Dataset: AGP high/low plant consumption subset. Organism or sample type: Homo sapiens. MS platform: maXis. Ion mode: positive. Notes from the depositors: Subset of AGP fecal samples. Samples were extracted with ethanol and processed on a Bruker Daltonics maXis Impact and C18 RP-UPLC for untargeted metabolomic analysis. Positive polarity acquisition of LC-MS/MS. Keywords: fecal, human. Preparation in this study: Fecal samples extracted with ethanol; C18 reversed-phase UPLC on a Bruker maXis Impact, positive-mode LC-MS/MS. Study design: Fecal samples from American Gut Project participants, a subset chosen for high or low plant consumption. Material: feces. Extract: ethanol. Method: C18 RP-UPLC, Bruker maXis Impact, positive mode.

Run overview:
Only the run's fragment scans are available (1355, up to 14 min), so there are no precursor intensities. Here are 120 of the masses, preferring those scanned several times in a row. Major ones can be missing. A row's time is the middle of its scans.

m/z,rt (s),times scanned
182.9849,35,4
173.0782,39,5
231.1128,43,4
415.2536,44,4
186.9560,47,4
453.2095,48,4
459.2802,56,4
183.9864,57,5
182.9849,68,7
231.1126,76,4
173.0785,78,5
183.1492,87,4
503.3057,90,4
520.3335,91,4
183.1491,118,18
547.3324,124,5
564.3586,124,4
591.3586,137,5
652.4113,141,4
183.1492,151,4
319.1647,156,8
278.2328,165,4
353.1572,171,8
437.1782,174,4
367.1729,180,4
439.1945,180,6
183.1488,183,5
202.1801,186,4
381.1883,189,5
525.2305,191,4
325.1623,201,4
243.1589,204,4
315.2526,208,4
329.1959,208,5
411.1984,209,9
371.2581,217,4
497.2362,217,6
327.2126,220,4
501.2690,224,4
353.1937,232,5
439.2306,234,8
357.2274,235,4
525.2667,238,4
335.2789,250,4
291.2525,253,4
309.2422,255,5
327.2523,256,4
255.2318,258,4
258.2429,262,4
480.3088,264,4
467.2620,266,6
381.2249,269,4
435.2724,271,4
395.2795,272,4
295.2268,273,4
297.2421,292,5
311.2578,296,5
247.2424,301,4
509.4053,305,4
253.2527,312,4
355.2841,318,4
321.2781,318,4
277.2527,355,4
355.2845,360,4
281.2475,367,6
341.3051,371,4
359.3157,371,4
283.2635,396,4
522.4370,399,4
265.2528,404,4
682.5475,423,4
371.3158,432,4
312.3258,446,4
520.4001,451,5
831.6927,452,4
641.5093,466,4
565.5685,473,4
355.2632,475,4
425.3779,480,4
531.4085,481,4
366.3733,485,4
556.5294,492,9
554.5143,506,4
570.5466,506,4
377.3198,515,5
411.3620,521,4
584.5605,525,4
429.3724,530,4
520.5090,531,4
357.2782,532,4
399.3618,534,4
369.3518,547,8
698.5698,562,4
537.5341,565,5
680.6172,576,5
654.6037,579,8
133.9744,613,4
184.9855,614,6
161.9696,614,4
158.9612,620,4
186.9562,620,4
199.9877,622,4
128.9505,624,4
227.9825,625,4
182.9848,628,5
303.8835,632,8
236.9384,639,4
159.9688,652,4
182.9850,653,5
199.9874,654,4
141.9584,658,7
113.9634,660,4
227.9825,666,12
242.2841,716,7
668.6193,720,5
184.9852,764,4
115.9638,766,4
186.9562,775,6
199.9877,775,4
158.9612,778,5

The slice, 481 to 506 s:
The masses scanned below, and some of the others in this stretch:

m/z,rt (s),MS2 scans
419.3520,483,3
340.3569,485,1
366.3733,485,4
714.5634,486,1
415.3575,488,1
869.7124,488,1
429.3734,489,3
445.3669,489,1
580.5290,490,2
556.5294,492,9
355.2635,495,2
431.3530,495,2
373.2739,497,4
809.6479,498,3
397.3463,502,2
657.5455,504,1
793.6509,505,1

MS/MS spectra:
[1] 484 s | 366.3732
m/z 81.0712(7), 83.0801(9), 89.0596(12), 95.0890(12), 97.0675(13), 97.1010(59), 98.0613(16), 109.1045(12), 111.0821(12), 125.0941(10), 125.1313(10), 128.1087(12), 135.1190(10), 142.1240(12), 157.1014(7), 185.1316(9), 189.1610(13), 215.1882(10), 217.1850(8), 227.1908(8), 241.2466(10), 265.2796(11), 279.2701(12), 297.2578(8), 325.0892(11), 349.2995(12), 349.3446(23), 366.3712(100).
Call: Likely the lipid FA 24:1 amide (C24H47NO, [M+H]+).

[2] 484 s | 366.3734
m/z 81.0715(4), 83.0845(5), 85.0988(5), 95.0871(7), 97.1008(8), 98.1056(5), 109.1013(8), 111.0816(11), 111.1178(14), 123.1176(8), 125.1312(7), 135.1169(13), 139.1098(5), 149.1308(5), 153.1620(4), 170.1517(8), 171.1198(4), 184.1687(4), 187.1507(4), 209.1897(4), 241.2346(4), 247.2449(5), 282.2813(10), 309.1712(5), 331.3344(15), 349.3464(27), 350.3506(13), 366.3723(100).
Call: Likely the lipid FA 24:1 amide (C24H47NO, [M+H]+).

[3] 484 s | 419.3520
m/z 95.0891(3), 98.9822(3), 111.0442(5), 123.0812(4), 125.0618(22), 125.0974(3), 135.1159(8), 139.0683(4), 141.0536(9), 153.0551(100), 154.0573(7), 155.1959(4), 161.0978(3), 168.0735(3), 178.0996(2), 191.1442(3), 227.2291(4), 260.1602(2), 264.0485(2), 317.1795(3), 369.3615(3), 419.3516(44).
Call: Best ion formula, uncertain: C27H47O3+. A better scan would help confirm this.
Annotated peaks: 419.3516: precursor | 153.0551: C8H9O3+ | 141.0536: C7H9O3+ | 135.1159: C10H15+ | 111.0442: C6H7O2+

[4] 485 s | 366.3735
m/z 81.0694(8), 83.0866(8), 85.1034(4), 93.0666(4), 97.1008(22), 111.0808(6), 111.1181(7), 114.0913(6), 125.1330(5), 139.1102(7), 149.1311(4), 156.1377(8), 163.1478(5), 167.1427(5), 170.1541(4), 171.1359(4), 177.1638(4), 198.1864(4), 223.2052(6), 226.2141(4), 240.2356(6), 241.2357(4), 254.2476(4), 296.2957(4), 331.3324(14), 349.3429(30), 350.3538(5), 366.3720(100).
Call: Best ion formula, uncertain: C24H48NO+.

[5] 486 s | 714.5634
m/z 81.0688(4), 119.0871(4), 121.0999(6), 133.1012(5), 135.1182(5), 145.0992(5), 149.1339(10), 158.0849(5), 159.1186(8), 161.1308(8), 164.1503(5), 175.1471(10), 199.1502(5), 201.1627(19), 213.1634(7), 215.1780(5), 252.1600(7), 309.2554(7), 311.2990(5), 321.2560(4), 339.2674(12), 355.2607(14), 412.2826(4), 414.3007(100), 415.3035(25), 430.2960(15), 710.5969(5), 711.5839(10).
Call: Best ion formula, uncertain: C44H76NO6+. The call may need more than this one scan.
Annotated peaks: 430.2960: C26H40NO4+ | 414.3007: C26H40NO3+ | 412.2826: C26H38NO3+ | 355.2607: C24H35O2+ | 339.2674: C24H35O+ | 321.2560: C24H33+ | 252.1600: C14H22NO3+ | 215.1780: C16H23+ | 213.1634: C16H21+ | 201.1627: C15H21+ | 175.1471: C13H19+ | 133.1012: C10H13+ | 81.0688: C6H9+

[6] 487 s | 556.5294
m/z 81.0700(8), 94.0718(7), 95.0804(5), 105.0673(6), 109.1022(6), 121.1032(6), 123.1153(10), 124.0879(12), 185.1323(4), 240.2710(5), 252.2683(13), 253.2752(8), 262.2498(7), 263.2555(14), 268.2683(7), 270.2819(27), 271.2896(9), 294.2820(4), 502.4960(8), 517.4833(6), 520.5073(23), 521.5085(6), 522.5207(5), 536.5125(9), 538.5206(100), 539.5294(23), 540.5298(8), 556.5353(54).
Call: Losses from the precursor: 2 H2O to 520.5073. Ranked ion formulas (unconfirmed): C34H70NO4+ 0.91. Top candidate: [M+H]+ of C34H69NO4. If C34H70NO4+: fragments: 538.5206 C34H68NO3+, 520.5073 C34H66NO2+, 502.4960 C34H64NO+, 252.2683 C17H34N+, 185.1323 C14H17+, 81.0700 C6H9+.

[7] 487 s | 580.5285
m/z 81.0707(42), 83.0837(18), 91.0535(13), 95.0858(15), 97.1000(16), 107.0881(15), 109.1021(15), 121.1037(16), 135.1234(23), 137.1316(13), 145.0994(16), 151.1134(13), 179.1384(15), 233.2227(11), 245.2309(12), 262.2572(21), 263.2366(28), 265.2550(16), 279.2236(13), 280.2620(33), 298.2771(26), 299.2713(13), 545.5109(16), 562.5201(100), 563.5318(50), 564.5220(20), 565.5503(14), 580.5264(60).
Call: Likely the lipid Cer 36:2;O3 (C36H69NO4, [M+H]+).

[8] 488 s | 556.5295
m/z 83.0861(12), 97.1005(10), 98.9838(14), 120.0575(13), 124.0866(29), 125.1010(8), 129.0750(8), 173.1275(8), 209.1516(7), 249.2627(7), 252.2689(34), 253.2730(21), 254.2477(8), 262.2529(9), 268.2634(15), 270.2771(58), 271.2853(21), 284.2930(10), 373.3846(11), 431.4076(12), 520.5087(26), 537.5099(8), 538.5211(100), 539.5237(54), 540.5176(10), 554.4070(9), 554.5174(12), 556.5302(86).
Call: Ion formula C34H70NO4+; adduct and structure open.

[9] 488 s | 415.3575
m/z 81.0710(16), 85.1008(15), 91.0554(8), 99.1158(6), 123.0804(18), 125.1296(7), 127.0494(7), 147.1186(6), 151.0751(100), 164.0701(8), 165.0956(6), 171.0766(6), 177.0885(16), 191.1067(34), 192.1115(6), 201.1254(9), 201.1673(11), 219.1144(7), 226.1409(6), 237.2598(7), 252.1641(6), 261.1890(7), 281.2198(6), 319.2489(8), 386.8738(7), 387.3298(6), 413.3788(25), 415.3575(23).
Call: Best ion formula, uncertain: C28H47O2+.
Annotated peaks: 415.3575: precursor | 191.1067: C12H15O2+ | 151.0751: C9H11O2+ | 123.0804: C8H11O+ | 99.1158: C7H15+ | 85.1008: C6H13+
Ranked candidates for C28H46O2 [M+H]+: 0.14 dehydro-gamma-tocopherol, Cc1c(O)cc2c(c1C)OC(C)(CCCC(C)CCCC(C)CCCC(C)C)C=C2 | 0.09 CC(C)=CCCC(C)CCCC(C)CCCC1(C)CCc2cc(O)c(C)c(C)c2O1 | 0.09 CC(=CCCC(C)CCCC1(C)CCc2cc(O)c(C)c(C)c2O1)CCCC(C)C | 0.07 CC(=CCCC(C)CCCC1(C)CCc2c(C)c(O)cc(C)c2O1)CCCC(C)C | 0.06 CC(=CCCC1(C)CCc2cc(O)c(C)c(C)c2O1)CCCC(C)CCCC(C)C | 0.55 none of these

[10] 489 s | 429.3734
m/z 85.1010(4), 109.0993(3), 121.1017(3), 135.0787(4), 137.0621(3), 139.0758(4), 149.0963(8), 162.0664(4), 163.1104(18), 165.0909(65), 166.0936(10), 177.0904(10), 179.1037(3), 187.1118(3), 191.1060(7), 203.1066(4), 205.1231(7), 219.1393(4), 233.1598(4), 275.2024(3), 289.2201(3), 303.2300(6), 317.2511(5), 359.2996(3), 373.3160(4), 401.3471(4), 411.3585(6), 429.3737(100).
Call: Ion formula C29H49O2+; adduct and structure open. A better scan would help confirm this.
Annotated peaks: 429.3737: precursor | 303.2300: C20H31O2+ | 203.1066: C13H15O2+ | 191.1060: C12H15O2+ | 187.1118: C13H15O+ | 177.0904: C11H13O2+ | 165.0909: C10H13O2+ | 149.0963: C10H13O+ | 139.0758: C8H11O2+ | 121.1017: C9H13+ | 85.1010: C6H13+

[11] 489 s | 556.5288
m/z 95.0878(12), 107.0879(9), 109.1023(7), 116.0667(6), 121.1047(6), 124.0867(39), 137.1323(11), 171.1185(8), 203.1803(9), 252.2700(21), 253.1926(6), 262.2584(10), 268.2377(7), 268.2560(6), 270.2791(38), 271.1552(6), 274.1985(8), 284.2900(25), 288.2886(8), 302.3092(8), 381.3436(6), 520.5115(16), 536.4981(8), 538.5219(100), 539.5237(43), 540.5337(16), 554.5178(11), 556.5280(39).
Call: Ion formula C34H70NO4+; adduct and structure open.

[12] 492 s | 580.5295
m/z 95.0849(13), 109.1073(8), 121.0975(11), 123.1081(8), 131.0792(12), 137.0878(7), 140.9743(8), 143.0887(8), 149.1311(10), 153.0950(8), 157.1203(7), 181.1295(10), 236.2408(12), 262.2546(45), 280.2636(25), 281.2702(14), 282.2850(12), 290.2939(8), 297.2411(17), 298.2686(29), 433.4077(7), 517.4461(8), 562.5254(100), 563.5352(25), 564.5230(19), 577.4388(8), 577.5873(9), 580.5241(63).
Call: Low-mass fragments fit 95.0849 C7H11+.

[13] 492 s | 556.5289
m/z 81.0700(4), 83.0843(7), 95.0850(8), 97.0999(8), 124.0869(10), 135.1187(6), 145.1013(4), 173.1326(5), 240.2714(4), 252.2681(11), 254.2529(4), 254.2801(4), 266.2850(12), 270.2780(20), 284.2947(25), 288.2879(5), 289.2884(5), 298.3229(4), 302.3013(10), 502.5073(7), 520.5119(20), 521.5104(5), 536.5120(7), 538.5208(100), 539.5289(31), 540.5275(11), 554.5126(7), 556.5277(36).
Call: Tentatively the lipid Cer 34:0;O3 (C34H69NO4, [M+H]+). A better scan would help confirm this.
Annotated peaks: 556.5277: precursor | 538.5208: C34H68NO3+ (H2O lost) | 289.2884: C21H37+ | 288.2879: C17H38NO2+ | 284.2947: C18H38NO+ | 270.2780: C17H36NO+ | 252.2681: C17H34N+ | 173.1326: C13H17+ | 95.0850: C7H11+ | 81.0700: C6H9+

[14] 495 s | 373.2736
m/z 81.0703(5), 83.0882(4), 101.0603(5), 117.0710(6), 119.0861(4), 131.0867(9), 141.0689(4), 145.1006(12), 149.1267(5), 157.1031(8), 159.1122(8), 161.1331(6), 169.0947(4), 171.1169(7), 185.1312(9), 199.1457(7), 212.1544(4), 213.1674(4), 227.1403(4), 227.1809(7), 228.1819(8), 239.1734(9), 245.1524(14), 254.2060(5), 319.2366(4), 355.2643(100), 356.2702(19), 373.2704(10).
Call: Ion formula C24H37O3+; adduct and structure open.

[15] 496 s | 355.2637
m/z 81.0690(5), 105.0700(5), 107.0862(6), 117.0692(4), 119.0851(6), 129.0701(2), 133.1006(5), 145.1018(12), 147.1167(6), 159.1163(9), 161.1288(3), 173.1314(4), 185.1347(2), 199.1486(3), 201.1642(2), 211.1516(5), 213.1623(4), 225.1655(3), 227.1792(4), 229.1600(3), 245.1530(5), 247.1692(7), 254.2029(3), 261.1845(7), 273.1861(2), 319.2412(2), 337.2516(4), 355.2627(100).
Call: Ion C24H35O2+, likely [M+H-2H2O]+ of C24H38O4; structure open.
Annotated peaks: 355.2627: precursor | 337.2516: C24H33O+ (H2O lost) | 319.2412: C24H31+ (2 H2O lost) | 261.1845: C17H25O2+ (C7H10 lost) | 254.2029: C19H26+• | 247.1692: C16H23O2+ | 245.1530: C16H21O2+ | 227.1792: C17H23+ | 201.1642: C15H21+ | 199.1486: C15H19+ | 173.1314: C13H17+ | 159.1163: C12H15+ | 147.1167: C11H15+ | 145.1018: C11H13+ | 133.1006: C10H13+ | 129.0701: C10H9+ | 119.0851: C9H11+ | 117.0692: C9H9+ | 107.0862: C8H11+ | 105.0700: C8H9+ | 81.0690: C6H9+
Ranked candidates for C24H38O4 [M+H-2H2O]+: 0.14 CC(CCC(=O)O)C1CCC2C3C(O)CC4CCC=CC4(C)C3CC(O)C12C | 0.09 Apocholic acid, CC(CCC(=O)O)C1CCC2=C3CCC4CC(O)CCC4(C)C3CC(O)C21C | 0.77 none of these

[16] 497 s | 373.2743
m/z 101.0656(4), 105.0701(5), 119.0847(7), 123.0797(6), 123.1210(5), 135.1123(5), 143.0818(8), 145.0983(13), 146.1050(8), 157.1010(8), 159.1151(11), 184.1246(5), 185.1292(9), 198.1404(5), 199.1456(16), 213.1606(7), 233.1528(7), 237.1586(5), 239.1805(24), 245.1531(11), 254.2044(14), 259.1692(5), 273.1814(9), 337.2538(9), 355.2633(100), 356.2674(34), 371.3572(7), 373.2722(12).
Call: Appears at about the same time as scan 15, and together they fit one molecule, C24H38O4, as [M+H-2H2O]+ there and [M+H-H2O]+ here. So this ion is probably C24H37O3+.

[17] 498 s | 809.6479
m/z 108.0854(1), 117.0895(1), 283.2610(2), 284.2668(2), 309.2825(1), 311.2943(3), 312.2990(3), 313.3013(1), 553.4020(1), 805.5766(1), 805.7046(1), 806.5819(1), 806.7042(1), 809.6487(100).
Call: Best ion formula, uncertain: C46H90NaO9+. This ion alone may not settle the call.

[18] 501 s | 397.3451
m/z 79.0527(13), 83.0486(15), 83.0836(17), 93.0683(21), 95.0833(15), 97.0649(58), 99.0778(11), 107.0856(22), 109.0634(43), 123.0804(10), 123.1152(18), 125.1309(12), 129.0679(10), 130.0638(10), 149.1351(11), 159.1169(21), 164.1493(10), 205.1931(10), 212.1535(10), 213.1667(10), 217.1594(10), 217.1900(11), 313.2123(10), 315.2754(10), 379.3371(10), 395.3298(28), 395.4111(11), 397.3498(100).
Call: Low-mass fragments fit 159.1169 C12H15+, 123.0804 C8H11O+, 107.0856 C8H11+, 97.0649 C6H9O+.

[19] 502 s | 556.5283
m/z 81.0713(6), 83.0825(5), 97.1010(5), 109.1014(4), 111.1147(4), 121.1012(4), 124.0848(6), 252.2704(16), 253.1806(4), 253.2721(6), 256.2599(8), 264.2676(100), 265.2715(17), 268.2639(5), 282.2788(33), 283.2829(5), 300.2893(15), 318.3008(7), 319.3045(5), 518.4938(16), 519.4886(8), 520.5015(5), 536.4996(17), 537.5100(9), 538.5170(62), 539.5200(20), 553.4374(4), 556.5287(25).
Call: Tentatively the lipid Cer 34:0;O3 (C34H69NO4, [M+H]+).
Annotated peaks: 556.5287: precursor | 538.5170: C34H68NO3+ (H2O lost) | 318.3008: C18H40NO3+ | 300.2893: C18H38NO2+ | 282.2788: C18H36NO+ | 268.2639: C17H34NO+ | 264.2676: C18H34N+ | 121.1012: C9H13+ | 97.1010: C7H13+

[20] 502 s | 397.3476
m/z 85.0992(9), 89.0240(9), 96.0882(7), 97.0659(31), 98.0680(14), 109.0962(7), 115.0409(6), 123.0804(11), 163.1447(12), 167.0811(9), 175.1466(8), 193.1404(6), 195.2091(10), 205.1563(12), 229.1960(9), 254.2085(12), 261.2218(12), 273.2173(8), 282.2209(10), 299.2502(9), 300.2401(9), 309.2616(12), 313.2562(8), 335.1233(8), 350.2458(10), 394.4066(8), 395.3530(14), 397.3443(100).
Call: Low-mass fragments fit 167.0811 C8H11N2O2+, 123.0804 C8H11O+.

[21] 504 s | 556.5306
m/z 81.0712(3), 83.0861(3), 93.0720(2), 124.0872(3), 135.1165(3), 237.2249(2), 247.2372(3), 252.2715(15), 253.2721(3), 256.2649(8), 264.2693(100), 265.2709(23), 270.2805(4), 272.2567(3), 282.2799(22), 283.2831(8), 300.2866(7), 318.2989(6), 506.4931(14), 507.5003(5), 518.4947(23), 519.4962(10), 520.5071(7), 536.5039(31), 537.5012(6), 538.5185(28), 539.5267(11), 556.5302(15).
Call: Ion formula C34H70NO4+; adduct and structure open. A better scan would help confirm this.

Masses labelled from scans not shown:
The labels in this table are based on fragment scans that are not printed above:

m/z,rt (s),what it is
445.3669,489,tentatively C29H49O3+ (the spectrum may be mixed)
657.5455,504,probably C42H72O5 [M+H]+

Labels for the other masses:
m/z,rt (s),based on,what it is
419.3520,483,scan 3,tentatively C27H47O3+
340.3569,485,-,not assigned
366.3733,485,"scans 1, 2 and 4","likely FA 24:1 amide, C24H47NO [M+H]+, usually a lab contaminant"
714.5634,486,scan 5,tentatively C44H76NO6+
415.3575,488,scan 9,tentatively C28H47O2+
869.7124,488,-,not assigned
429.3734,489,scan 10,probably C29H49O2+
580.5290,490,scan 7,"likely Cer 36:2;O3, C36H69NO4 [M+H]+"
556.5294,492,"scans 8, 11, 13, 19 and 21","tentatively Cer 34:0;O3, C34H69NO4 [M+H]+"
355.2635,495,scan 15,probably C24H38O4 [M+H-2H2O]+
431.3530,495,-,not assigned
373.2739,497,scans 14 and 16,probably C24H37O3+
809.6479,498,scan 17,tentatively C46H90NaO9+
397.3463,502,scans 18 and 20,not assigned
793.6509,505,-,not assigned